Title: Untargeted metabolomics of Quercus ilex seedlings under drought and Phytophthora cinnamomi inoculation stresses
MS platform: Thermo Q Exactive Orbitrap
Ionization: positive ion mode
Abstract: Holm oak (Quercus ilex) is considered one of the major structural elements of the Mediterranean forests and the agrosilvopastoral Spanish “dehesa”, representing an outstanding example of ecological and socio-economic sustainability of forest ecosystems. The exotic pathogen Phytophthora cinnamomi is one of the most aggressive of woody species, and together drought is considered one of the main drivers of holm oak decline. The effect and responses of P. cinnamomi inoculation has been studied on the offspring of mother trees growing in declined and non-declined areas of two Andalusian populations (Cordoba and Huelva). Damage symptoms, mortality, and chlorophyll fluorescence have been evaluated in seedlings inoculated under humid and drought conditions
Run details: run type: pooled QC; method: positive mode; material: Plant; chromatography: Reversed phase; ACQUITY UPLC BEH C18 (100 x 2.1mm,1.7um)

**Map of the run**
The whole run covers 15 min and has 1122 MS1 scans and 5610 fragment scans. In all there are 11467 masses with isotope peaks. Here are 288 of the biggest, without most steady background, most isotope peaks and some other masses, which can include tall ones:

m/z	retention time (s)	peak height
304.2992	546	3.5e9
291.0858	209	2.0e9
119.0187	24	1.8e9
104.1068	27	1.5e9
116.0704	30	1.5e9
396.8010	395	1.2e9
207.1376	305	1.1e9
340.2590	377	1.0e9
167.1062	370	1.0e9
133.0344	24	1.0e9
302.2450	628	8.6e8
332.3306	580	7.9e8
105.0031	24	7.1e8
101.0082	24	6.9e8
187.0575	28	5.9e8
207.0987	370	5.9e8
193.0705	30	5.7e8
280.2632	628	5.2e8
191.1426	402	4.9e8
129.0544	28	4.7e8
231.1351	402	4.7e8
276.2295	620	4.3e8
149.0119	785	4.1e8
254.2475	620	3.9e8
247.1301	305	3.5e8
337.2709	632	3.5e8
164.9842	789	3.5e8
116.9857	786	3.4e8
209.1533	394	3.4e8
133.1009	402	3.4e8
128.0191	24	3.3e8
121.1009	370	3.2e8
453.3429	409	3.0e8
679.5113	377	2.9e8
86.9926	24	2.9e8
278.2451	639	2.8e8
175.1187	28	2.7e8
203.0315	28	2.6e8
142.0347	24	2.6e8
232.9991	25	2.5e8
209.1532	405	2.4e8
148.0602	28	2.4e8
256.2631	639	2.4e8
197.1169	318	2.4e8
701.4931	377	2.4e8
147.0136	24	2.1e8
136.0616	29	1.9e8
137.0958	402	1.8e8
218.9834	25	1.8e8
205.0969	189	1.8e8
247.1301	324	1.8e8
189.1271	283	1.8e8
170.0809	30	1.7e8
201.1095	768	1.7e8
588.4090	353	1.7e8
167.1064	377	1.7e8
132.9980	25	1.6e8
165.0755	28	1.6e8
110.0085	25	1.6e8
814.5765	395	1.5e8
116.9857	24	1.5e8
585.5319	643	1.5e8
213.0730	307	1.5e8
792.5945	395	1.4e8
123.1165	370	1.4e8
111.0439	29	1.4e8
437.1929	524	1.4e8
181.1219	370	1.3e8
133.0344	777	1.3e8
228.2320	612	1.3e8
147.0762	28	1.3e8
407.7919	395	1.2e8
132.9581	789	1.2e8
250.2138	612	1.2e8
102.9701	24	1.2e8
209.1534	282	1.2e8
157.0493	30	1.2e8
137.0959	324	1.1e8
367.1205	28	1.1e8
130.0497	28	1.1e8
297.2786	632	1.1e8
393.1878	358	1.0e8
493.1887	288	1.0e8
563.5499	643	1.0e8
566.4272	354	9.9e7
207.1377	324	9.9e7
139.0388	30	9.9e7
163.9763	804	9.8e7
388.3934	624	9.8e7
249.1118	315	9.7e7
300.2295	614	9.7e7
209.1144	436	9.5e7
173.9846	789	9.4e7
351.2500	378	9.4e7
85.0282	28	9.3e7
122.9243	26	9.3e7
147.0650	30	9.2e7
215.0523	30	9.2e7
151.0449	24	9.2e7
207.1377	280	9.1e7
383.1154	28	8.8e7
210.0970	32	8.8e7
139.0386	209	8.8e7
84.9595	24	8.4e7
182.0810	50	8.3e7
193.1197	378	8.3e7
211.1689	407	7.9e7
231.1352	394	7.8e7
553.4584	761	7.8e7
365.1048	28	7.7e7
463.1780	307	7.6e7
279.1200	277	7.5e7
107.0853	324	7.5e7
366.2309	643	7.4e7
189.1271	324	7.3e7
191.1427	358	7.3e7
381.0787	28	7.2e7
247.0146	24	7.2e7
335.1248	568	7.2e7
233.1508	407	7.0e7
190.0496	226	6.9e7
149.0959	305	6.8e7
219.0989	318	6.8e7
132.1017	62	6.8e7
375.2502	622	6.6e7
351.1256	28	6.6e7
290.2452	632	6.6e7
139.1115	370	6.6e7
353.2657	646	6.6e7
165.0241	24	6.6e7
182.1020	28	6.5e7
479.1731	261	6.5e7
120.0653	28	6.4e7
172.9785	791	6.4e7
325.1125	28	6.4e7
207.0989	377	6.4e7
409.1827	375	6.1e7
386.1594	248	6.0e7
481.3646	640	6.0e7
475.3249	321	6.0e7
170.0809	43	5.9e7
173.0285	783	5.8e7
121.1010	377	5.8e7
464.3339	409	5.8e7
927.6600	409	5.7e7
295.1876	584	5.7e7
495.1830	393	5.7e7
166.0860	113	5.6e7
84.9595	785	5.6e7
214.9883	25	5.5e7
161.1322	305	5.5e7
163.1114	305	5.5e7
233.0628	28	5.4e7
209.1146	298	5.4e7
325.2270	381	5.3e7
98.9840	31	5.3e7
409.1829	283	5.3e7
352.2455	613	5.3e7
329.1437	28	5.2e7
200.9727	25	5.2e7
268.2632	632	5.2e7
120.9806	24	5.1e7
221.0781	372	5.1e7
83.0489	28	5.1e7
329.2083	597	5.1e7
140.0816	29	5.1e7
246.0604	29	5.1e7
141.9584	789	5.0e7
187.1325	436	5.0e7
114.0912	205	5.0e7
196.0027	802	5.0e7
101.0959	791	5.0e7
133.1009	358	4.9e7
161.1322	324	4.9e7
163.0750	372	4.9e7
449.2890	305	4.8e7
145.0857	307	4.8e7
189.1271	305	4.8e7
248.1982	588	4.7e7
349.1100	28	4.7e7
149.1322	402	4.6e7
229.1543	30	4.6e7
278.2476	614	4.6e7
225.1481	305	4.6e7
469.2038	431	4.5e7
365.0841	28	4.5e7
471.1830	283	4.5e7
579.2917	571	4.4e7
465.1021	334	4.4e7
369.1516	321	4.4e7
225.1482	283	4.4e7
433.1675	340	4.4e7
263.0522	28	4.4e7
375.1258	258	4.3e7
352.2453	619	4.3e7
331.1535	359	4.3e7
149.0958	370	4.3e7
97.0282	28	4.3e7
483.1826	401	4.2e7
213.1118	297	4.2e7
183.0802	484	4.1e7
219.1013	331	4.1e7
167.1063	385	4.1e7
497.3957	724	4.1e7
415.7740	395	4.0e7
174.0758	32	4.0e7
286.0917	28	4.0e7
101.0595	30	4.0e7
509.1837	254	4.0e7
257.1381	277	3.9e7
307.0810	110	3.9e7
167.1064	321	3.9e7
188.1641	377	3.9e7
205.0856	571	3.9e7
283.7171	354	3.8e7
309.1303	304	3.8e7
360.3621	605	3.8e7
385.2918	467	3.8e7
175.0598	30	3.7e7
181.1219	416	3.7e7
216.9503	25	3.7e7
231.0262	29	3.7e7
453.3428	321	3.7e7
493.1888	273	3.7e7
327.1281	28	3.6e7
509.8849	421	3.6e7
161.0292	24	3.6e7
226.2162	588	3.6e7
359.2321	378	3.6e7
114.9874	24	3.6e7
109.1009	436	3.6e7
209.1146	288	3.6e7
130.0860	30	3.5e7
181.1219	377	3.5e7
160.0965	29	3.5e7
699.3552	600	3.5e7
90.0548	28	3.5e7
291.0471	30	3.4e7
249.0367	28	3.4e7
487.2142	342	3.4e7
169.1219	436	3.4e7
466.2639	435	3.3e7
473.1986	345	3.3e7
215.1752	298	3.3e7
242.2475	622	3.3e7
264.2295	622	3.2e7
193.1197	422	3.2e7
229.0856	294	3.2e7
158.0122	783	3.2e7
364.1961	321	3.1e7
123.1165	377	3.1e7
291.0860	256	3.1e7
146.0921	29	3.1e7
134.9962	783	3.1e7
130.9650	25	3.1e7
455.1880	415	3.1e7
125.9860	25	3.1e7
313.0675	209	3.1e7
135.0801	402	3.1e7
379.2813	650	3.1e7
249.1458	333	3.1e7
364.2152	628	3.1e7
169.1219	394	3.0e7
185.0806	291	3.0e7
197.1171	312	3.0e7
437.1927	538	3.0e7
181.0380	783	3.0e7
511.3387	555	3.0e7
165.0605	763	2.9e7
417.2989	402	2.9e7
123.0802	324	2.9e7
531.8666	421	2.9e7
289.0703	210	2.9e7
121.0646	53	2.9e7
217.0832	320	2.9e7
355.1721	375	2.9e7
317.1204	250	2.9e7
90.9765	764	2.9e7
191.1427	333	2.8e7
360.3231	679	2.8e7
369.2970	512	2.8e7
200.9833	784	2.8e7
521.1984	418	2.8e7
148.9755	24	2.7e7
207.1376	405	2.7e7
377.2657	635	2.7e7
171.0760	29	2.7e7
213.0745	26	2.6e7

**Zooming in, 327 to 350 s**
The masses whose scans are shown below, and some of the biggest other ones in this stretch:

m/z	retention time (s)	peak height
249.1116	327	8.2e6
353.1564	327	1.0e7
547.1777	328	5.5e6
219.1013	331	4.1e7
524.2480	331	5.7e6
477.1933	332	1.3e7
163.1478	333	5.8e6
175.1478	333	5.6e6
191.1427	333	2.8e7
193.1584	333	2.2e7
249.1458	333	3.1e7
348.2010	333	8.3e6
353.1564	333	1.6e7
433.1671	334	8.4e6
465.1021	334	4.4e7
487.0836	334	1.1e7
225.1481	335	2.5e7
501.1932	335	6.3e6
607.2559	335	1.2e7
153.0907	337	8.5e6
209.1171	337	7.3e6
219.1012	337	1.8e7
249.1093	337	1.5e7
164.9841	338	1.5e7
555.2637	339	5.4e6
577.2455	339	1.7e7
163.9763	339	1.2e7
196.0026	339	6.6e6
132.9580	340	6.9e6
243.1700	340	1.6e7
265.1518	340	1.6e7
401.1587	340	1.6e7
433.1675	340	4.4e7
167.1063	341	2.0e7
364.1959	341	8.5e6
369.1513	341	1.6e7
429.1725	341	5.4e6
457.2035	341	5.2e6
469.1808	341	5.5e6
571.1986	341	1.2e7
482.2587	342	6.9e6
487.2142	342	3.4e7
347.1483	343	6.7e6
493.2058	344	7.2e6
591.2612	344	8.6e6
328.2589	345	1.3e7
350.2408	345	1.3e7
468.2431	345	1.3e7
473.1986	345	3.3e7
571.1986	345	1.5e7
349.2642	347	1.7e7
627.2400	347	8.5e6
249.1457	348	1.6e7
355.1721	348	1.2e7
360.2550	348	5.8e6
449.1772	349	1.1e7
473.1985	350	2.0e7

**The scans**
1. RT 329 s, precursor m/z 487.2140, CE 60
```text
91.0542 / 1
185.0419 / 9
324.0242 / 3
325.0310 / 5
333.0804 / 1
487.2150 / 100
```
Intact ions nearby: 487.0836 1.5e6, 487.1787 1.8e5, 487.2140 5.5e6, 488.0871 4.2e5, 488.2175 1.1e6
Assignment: Ion formula probably C21H36NaO11+. A better scan would help confirm this.
Peaks: 487.2150 = C21H36NaO11+ (precursor); 333.0804 = C13H17O10+; 185.0419 = C6H10NaO5+; 91.0542 = C7H7+

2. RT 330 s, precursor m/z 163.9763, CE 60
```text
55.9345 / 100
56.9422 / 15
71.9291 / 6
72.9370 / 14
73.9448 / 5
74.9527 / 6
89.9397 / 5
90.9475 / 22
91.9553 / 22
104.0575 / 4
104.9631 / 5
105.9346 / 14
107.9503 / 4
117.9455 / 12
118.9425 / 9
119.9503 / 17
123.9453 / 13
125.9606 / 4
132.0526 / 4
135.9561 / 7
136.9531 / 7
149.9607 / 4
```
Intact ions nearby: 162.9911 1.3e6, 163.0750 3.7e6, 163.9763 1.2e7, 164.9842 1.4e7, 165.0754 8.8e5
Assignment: Likely inorganic or metal-containing ion.

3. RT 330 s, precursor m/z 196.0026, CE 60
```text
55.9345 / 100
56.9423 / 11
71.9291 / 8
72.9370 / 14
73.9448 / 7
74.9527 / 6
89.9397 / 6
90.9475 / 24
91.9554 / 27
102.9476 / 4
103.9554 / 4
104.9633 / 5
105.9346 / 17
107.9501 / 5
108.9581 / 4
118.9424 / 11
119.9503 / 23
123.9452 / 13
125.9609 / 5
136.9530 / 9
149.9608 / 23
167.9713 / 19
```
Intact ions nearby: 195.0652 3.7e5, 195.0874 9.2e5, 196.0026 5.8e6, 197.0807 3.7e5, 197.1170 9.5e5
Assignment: Likely inorganic or metal-containing ion.

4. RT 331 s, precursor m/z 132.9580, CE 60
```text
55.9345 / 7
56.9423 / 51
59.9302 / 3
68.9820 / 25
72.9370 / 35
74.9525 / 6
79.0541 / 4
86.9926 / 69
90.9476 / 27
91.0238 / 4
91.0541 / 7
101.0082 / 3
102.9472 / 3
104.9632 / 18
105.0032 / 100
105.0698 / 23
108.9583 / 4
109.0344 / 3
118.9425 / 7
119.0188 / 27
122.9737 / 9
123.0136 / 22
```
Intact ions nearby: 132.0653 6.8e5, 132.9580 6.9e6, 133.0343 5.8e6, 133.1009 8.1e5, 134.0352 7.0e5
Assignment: Mass differences fit C2H4O2 to 72.9370. The spectrum may be mixed.

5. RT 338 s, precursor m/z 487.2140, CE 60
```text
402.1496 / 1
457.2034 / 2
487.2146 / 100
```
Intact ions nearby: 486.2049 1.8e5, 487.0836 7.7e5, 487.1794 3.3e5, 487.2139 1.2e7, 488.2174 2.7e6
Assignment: Ion formula probably C21H36NaO11+. A better scan would help confirm this.
Peaks: 487.2146 = C21H36NaO11+ (precursor); 457.2034 = C20H34NaO10+ loss of CH2O

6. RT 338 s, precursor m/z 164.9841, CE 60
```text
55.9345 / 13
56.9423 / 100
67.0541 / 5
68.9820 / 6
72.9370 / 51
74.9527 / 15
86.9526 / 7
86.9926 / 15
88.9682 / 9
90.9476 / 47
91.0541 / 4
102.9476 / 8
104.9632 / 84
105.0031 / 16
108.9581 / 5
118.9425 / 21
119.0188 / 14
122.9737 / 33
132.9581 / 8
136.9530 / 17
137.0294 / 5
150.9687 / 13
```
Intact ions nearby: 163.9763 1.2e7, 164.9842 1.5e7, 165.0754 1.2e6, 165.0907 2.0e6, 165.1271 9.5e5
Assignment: Likely inorganic or metal-containing ion.

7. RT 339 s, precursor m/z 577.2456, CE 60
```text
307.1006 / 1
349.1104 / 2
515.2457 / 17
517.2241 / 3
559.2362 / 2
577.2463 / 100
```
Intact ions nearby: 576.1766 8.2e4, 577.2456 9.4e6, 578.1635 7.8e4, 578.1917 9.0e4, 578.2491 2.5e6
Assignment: Mass differences fit H2O to 559.2362, C2H4O2 to 517.2241.

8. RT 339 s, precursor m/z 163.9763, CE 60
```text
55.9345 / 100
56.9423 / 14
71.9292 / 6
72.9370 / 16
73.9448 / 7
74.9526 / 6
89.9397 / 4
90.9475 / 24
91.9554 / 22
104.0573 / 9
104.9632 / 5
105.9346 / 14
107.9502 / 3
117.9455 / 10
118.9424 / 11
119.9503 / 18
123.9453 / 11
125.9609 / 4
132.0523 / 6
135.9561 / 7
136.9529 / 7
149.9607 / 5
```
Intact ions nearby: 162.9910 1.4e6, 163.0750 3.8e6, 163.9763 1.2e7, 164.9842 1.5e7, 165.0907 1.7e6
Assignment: Likely inorganic or metal-containing ion.

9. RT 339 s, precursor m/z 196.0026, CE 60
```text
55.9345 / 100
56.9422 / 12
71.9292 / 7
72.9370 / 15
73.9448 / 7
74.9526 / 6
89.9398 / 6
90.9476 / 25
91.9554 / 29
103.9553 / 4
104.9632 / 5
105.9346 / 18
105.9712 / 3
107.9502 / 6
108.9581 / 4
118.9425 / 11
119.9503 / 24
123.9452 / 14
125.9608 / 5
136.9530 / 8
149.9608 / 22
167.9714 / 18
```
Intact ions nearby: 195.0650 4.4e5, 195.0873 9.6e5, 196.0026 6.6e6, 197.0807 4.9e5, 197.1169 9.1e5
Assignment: Likely inorganic or metal-containing ion.

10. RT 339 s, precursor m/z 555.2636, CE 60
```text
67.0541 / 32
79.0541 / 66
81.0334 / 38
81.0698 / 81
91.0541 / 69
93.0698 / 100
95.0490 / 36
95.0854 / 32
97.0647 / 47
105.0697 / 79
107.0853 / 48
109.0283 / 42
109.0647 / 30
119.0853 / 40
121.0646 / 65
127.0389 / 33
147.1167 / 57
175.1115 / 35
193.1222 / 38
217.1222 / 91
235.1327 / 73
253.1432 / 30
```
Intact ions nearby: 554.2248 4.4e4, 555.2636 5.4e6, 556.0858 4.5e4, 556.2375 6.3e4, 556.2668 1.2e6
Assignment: Best formula C24H42O14 as [M+H]+; not identified further.
Peaks: 253.1432 = C14H21O4+; 235.1327 = C14H19O3+; 217.1222 = C14H17O2+; 193.1222 = C12H17O2+; 175.1115 = C12H15O+; 147.1167 = C11H15+; 127.0389 = C6H7O3+; 121.0646 = C8H9O+; 119.0853 = C9H11+; 109.0647 = C7H9O+; 109.0283 = C6H5O2+; 107.0853 = C8H11+; 105.0697 = C8H9+; 97.0647 = C6H9O+; 95.0854 = C7H11+; 95.0490 = C6H7O+; 93.0698 = C7H9+; 91.0541 = C7H7+; 81.0698 = C6H9+; 81.0334 = C5H5O+; 79.0541 = C6H7+; 67.0541 = C5H7+

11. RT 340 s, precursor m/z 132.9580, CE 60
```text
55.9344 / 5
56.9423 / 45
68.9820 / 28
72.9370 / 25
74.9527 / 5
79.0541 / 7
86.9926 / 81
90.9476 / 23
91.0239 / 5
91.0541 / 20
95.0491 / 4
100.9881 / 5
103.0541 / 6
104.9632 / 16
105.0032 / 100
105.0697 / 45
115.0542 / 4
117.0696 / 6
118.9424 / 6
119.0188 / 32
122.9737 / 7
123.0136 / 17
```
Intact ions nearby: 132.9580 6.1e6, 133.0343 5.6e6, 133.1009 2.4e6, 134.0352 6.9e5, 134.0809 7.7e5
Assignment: Unknown. The spectrum may be mixed.

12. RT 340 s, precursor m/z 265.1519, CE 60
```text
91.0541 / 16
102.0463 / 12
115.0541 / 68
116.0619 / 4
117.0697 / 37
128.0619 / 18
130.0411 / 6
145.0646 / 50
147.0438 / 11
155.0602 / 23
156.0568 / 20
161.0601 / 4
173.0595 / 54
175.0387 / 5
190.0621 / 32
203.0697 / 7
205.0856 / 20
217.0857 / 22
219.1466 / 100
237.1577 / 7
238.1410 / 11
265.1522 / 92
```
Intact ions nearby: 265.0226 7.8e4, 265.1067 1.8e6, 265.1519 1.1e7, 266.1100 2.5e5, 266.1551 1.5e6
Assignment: Likely formula C12H22N2O3 ([M+Na]+, ion C12H22N2NaO3+). Another ion of the same compound would help confirm this.
Peaks: 265.1522 = C12H22N2NaO3+ (precursor); 238.1410 = C11H21NNaO3+ loss of HCN; 237.1577 = C11H22N2NaO2+ loss of CO; 219.1466 = C11H20N2NaO+ loss of CH2O2; 145.0646 = C10H9O+; 128.0619 = C10H8+•; 117.0697 = C9H9+; 115.0541 = C9H7+; 102.0463 = C8H6+•; 91.0541 = C7H7+

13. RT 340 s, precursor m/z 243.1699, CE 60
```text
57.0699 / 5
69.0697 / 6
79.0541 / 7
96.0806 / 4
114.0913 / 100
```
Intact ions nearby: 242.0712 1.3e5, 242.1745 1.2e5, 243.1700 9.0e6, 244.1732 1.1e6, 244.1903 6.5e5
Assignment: Appears at about the same time as scan 12, and the two masses fit one molecule, C12H22N2O3, as [M+Na]+ there and [M+H]+ here. So this ion is probably C12H23N2O3+.
Peaks: 114.0913 = C6H12NO+; 96.0806 = C6H10N+; 79.0541 = C6H7+; 69.0697 = C5H9+; 57.0699 = C4H9+

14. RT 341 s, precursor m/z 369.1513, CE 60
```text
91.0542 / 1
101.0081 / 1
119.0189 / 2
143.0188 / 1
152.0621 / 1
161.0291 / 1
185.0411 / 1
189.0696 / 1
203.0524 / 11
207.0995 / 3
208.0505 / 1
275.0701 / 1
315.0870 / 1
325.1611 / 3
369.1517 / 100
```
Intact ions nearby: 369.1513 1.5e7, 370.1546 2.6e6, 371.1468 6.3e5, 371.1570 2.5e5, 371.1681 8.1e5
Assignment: Likely formula C16H26O8 ([M+Na]+, ion C16H26NaO8+).
Peaks: 369.1517 = C16H26NaO8+ (precursor); 325.1611 = C15H26NaO6+ loss of CO2; 207.0995 = C10H16NaO3+; 203.0524 = C6H12NaO6+; 189.0696 = C15H9+; 185.0411 = C6H10NaO5+; 91.0542 = C7H7+

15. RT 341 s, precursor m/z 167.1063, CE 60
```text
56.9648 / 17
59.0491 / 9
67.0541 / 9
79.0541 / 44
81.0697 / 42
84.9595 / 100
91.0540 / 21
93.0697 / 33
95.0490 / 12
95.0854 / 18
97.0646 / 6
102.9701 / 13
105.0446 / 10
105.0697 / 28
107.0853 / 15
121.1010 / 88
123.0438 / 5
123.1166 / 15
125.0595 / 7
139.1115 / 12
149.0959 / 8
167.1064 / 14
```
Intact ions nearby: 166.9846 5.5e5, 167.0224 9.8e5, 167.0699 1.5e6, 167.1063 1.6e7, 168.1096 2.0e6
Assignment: Likely formula C10H14O2 ([M+H]+, ion C10H15O2+).
Peaks: 167.1064 = C10H15O2+ (precursor); 149.0959 = C10H13O+ loss of H2O; 139.1115 = C9H15O+ loss of CO; 125.0595 = C7H9O2+ loss of C3H6; 123.1166 = C9H15+ loss of CO2; 123.0438 = C7H7O2+ loss of C3H8; 121.1010 = C9H13+ loss of CH2O2; 107.0853 = C8H11+ loss of C2H4O2; 105.0697 = C8H9+ loss of C2H6O2; 97.0646 = C6H9O+ loss of C4H6O; 95.0854 = C7H11+ loss of C3H4O2; 95.0490 = C6H7O+ loss of C4H8O; 93.0697 = C7H9+ loss of C3H6O2; 91.0540 = C7H7+ loss of C3H8O2; 81.0697 = C6H9+ loss of C4H6O2; 79.0541 = C6H7+ loss of C4H8O2; 67.0541 = C5H7+; 59.0491 = C3H7O+

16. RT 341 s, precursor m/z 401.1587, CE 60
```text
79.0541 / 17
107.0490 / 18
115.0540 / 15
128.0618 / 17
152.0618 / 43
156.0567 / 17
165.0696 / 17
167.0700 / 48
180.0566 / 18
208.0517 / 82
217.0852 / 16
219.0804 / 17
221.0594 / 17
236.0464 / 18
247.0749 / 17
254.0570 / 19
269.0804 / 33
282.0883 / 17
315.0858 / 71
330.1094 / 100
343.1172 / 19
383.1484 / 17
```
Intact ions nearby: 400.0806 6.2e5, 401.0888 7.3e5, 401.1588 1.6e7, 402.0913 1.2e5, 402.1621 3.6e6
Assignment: [M+H-H2O]+ of C22H26O8; probably syringaresinol, COc1cc(C2OCC3C(c4cc(OC)c(O)c(OC)c4)OCC23)cc(OC)c1O or a near isomer.
Peaks: 383.1484 = C22H23O6+ loss of H2O; 343.1172 = C19H19O6+ loss of C3H6O; 330.1094 = C18H18O6+•; 315.0858 = C17H15O6+ loss of C5H10O; 282.0883 = C17H14O4+•; 269.0804 = C16H13O4+; 254.0570 = C15H10O4+•; 236.0464 = C15H8O3+•; 221.0594 = C15H9O2+; 219.0804 = C16H11O+; 217.0852 = C13H13O3+; 208.0517 = C14H8O2+•; 180.0566 = C13H8O+•; 167.0700 = C9H11O3+; 165.0696 = C13H9+; 156.0567 = C11H8O+•; 152.0618 = C12H8+•; 128.0618 = C10H8+•; 115.0540 = C9H7+; 107.0490 = C7H7O+; 79.0541 = C6H7+
Possible structures (probability): syringaresinol, COc1cc(C2OCC3C(c4cc(OC)c(O)c(OC)c4)OCC23)cc(OC)c1O as [M+H-H2O]+, p=0.29; COc1cc(-c2oc(-c3cc(OC)c(O)c(OC)c3)c(C)c2C)cc(OC)c1O as [M+H]+, p=0.04; not listed, p=0.67

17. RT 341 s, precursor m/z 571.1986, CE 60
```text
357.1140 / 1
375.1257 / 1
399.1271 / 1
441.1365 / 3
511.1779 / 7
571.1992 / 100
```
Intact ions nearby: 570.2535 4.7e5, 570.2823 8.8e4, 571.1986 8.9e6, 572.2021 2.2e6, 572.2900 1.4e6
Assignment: Likely formula C24H36O14 ([M+Na]+, ion C24H36NaO14+).
Peaks: 571.1992 = C24H36NaO14+ (precursor); 511.1779 = C22H32NaO12+ loss of C2H4O2; 441.1365 = C18H26NaO11+; 399.1271 = C18H23O10+; 375.1257 = C14H24NaO10+

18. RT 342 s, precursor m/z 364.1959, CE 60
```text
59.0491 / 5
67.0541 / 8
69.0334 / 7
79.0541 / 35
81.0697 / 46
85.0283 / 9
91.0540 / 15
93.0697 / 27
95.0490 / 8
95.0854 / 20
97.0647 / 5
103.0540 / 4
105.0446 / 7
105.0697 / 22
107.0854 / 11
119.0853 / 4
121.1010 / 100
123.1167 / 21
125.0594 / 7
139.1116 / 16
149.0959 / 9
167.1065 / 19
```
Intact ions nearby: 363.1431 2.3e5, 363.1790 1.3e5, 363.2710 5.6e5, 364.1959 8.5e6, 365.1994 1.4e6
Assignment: Elutes with scan 14, and together they fit one molecule, C16H26O8, as [M+Na]+ there and [M+NH4]+ here. Level 3: C16H26O8 | [M+NH4]+ | [(2S,3R,4S,5S,6R)-3,4,5-trihydroxy-6-(hydroxymethyl)oxan-2-yl] (2E,6E)-8-hydroxy-2,6-dimethylocta-2,6-dienoate or isomer | OC1C(CO)OC(OC(=O)C(C)=CCCC(C)=CCO)C(O)C1O. Compound class: Lipids and lipid-like molecules / Prenol lipids.
Peaks: 167.1065 = C10H15O2+; 149.0959 = C10H13O+; 139.1116 = C9H15O+; 125.0594 = C7H9O2+; 123.1167 = C9H15+; 121.1010 = C9H13+; 119.0853 = C9H11+; 107.0854 = C8H11+; 105.0697 = C8H9+; 103.0540 = C8H7+; 97.0647 = C6H9O+; 95.0854 = C7H11+; 95.0490 = C6H7O+; 93.0697 = C7H9+; 91.0540 = C7H7+; 85.0283 = C4H5O2+; 81.0697 = C6H9+; 79.0541 = C6H7+; 69.0334 = C4H5O+; 67.0541 = C5H7+; 59.0491 = C3H7O+

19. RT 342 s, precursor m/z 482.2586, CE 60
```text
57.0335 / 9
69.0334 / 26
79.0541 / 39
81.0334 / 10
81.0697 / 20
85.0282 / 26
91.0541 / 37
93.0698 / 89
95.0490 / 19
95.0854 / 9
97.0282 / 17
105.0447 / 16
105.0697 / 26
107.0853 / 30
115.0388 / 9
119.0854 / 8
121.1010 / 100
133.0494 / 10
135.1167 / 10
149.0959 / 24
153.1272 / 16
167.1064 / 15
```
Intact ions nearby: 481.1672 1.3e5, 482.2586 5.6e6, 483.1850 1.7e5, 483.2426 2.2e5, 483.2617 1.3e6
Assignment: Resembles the [M+NH4]+ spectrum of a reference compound (CC1(C)C2CC=C(COC3OC(COC4OCC(O)(CO)C4O)C(O)C(O)C3O)C1C2, m/z 464.2490); the precursor differs by +H2O. That gives C21H40NO11+. The scaffold is a hypothesis.
Peaks: 153.1272 = C10H17O+; 149.0959 = C10H13O+; 135.1167 = C10H15+; 133.0494 = C5H9O4+; 119.0854 = C9H11+; 115.0388 = C5H7O3+; 107.0853 = C8H11+; 105.0697 = C8H9+; 97.0282 = C5H5O2+; 95.0854 = C7H11+; 95.0490 = C6H7O+; 93.0698 = C7H9+; 91.0541 = C7H7+; 85.0282 = C4H5O2+; 81.0697 = C6H9+; 81.0334 = C5H5O+; 79.0541 = C6H7+; 69.0334 = C4H5O+; 57.0335 = C3H5O+

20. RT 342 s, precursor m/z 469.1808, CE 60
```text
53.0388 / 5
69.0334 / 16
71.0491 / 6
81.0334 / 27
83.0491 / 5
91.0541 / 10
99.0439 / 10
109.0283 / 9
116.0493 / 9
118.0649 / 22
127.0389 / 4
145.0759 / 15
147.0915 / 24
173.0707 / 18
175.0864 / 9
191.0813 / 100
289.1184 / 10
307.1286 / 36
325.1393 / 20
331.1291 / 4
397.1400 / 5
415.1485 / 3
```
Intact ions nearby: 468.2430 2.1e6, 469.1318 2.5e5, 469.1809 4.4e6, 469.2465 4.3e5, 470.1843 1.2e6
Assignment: Ion formula probably C21H29N2O10+. A better scan would help confirm this.
Peaks: 397.1400 = C21H21N2O6+; 331.1291 = C17H19N2O5+; 325.1393 = C15H21N2O6+; 307.1286 = C15H19N2O5+; 289.1184 = C15H17N2O4+; 191.0813 = C10H11N2O2+; 175.0864 = C10H11N2O+; 173.0707 = C10H9N2O+; 147.0915 = C9H11N2+; 145.0759 = C9H9N2+; 118.0649 = C8H8N+; 116.0493 = C8H6N+; 109.0283 = C6H5O2+; 99.0439 = C5H7O2+; 91.0541 = C7H7+; 83.0491 = C5H7O+; 81.0334 = C5H5O+; 71.0491 = C4H7O+; 69.0334 = C4H5O+; 53.0388 = C4H5+

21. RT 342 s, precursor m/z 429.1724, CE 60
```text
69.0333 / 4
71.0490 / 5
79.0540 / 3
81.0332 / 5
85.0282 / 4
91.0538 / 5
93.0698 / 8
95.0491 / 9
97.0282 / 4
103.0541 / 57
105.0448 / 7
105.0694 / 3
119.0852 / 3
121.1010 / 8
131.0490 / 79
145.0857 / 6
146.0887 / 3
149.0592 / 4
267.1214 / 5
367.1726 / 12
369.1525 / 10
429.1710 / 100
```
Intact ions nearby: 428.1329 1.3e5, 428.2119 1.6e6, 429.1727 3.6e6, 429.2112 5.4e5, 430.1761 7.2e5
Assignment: Ranked ion formulas (unconfirmed): C16H25N6O8+, score 0.57. If right, neutral C16H24N6O8, [M+H]+. Assuming C16H25N6O8+: assigned product ions: 367.1726 C15H23N6O5+, 149.0592 C9H9O2+, 145.0857 C7H13O3+, 131.0490 C9H7O+, 121.1010 C9H13+, 119.0852 C9H11+, 105.0694 C8H9+, 105.0448 C6H5N2+, 103.0541 C8H7+, 97.0282 C5H5O2+, 95.0491 C6H7O+, 93.0698 C7H9+, 91.0538 C7H7+, 85.0282 C4H5O2+, 81.0332 C5H5O+, 71.0490 C4H7O+, 69.0333 C4H5O+. Mass differences fit C2H4O2 to 369.1525.

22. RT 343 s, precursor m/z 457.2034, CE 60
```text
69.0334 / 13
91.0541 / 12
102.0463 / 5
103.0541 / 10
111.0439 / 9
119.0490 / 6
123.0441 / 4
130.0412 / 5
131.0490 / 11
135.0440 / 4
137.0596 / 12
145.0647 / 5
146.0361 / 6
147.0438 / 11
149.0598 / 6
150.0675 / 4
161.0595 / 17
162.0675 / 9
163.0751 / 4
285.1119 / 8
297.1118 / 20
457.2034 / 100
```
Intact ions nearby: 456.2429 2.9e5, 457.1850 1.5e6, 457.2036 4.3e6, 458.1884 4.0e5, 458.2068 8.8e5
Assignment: Appears at about the same time as scan 5, whose fragments include this mass, so it may be a piece broken off in the ion source. Without that clue: Ranked ion formulas (unconfirmed): C20H34NaO10+, score 0.44; C26H33O5S+, score 0.29. Small ions: 137.0596 C8H9O2+, 123.0441 C7H7O2+, 111.0439 C6H7O2+, 103.0541 C8H7+, 91.0541 C7H7+, 69.0334 C4H5O+.

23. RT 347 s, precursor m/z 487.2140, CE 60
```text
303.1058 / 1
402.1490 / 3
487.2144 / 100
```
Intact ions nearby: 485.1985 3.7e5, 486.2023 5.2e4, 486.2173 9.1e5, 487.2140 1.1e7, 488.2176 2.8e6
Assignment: Ion formula probably C21H36NaO11+. A better scan would help confirm this.

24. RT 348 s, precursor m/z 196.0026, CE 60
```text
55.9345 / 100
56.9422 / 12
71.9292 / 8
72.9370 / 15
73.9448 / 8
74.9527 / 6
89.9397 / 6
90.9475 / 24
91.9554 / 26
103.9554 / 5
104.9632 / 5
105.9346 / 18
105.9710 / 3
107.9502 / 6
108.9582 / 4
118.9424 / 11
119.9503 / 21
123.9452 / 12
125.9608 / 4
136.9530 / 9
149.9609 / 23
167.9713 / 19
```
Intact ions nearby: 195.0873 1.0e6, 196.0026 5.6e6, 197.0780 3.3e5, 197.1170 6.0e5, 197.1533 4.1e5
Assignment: Likely inorganic or metal-containing ion.

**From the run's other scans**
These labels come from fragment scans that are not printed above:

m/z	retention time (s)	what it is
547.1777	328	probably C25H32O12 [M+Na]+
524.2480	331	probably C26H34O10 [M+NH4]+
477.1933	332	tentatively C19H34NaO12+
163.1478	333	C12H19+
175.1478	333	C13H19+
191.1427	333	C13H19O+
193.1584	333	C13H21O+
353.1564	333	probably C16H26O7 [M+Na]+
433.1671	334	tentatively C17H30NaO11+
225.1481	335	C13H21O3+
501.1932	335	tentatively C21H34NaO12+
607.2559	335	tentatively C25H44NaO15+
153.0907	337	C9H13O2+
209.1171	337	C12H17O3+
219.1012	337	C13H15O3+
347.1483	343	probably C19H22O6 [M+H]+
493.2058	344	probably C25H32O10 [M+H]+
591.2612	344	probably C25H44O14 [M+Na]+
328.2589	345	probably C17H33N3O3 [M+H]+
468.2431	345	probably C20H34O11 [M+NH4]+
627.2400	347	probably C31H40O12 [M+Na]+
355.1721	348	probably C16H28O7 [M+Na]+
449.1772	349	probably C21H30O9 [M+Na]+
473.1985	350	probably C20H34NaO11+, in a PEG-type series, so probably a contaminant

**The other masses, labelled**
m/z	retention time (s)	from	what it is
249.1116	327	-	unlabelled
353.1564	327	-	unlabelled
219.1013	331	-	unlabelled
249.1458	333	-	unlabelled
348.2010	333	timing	probably [M+NH4]+ of the molecule that gives 353.1564 (C16H26O7)
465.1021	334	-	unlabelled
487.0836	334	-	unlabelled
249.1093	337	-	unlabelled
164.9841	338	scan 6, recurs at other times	probably an inorganic or metal-containing ion (perhaps background, or a peak's tail)
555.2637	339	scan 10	probably C24H42O14 [M+H]+
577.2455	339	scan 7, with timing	probably [M+Na]+ of the molecule that gives 555.2637 (C24H42O14)
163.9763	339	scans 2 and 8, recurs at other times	probably an inorganic or metal-containing ion (perhaps background, or a peak's tail)
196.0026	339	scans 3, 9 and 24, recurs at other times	probably an inorganic or metal-containing ion (perhaps background, or a peak's tail)
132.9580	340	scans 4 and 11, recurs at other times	unlabelled (perhaps background, or a peak's tail)
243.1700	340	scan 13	probably C12H22N2O3 [M+H]+
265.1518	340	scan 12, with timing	probably [M+Na]+ of the molecule that gives 243.1700 (C12H22N2O3)
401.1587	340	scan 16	likely syringaresinol or an isomer, C22H26O8 [M+H-H2O]+
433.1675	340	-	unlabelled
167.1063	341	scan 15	probably C10H14O2 [M+H]+
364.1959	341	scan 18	tentatively [(2S,3R,4S,5S,6R)-3,4,5-trihydroxy-6-(hydroxymethyl)oxan-2-yl] (2E,6E)-8-hydroxy-2,6-dimethylocta-2,6-dienoate or an isomer, C16H26O8 [M+NH4]+
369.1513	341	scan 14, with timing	probably [M+Na]+ of the molecule that gives 364.1959 (C16H26O8)
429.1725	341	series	probably a PEG-type polymer or detergent, in a series 44.026 Da apart in neutral mass
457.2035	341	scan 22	unlabelled
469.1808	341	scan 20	tentatively C21H29N2O10+
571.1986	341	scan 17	probably C24H36O14 [M+Na]+
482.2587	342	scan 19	C21H40NO11+
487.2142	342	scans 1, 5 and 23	tentatively C21H36NaO11+
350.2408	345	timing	probably [M+Na]+ of the molecule that gives 328.2589 (C17H33N3O3)
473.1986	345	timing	probably [M+Na]+ of the molecule that gives 468.2431 (C20H34O11)
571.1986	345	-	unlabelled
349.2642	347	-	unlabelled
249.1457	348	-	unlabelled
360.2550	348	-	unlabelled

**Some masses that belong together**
- At 333 s, 2 masses probably come from one molecule, C16H26O7: 353.1564 [M+Na]+ and 348.2010 [M+NH4]+.
- At 339 s, 2 masses probably come from one molecule, C24H42O14: 555.2637 [M+H]+ and 577.2455 [M+Na]+.
- At 340 s, 2 masses probably come from one molecule, C12H22N2O3: 243.1700 [M+H]+ and 265.1518 [M+Na]+.
- At 341 s, 2 masses probably come from one molecule, tentatively [(2S,3R,4S,5S,6R)-3,4,5-trihydroxy-6-(hydroxymethyl)oxan-2-yl] (2E,6E)-8-hydroxy-2,6-dimethylocta-2,6-dienoate or an isomer (C16H26O8): 364.1959 [M+NH4]+ and 369.1513 [M+Na]+.
- At 345 s, 2 masses probably come from one molecule, C17H33N3O3: 328.2589 [M+H]+ and 350.2408 [M+Na]+.
- At 345 s, 2 masses probably come from one molecule, C20H34O11: 468.2431 [M+NH4]+ and 473.1986 [M+Na]+.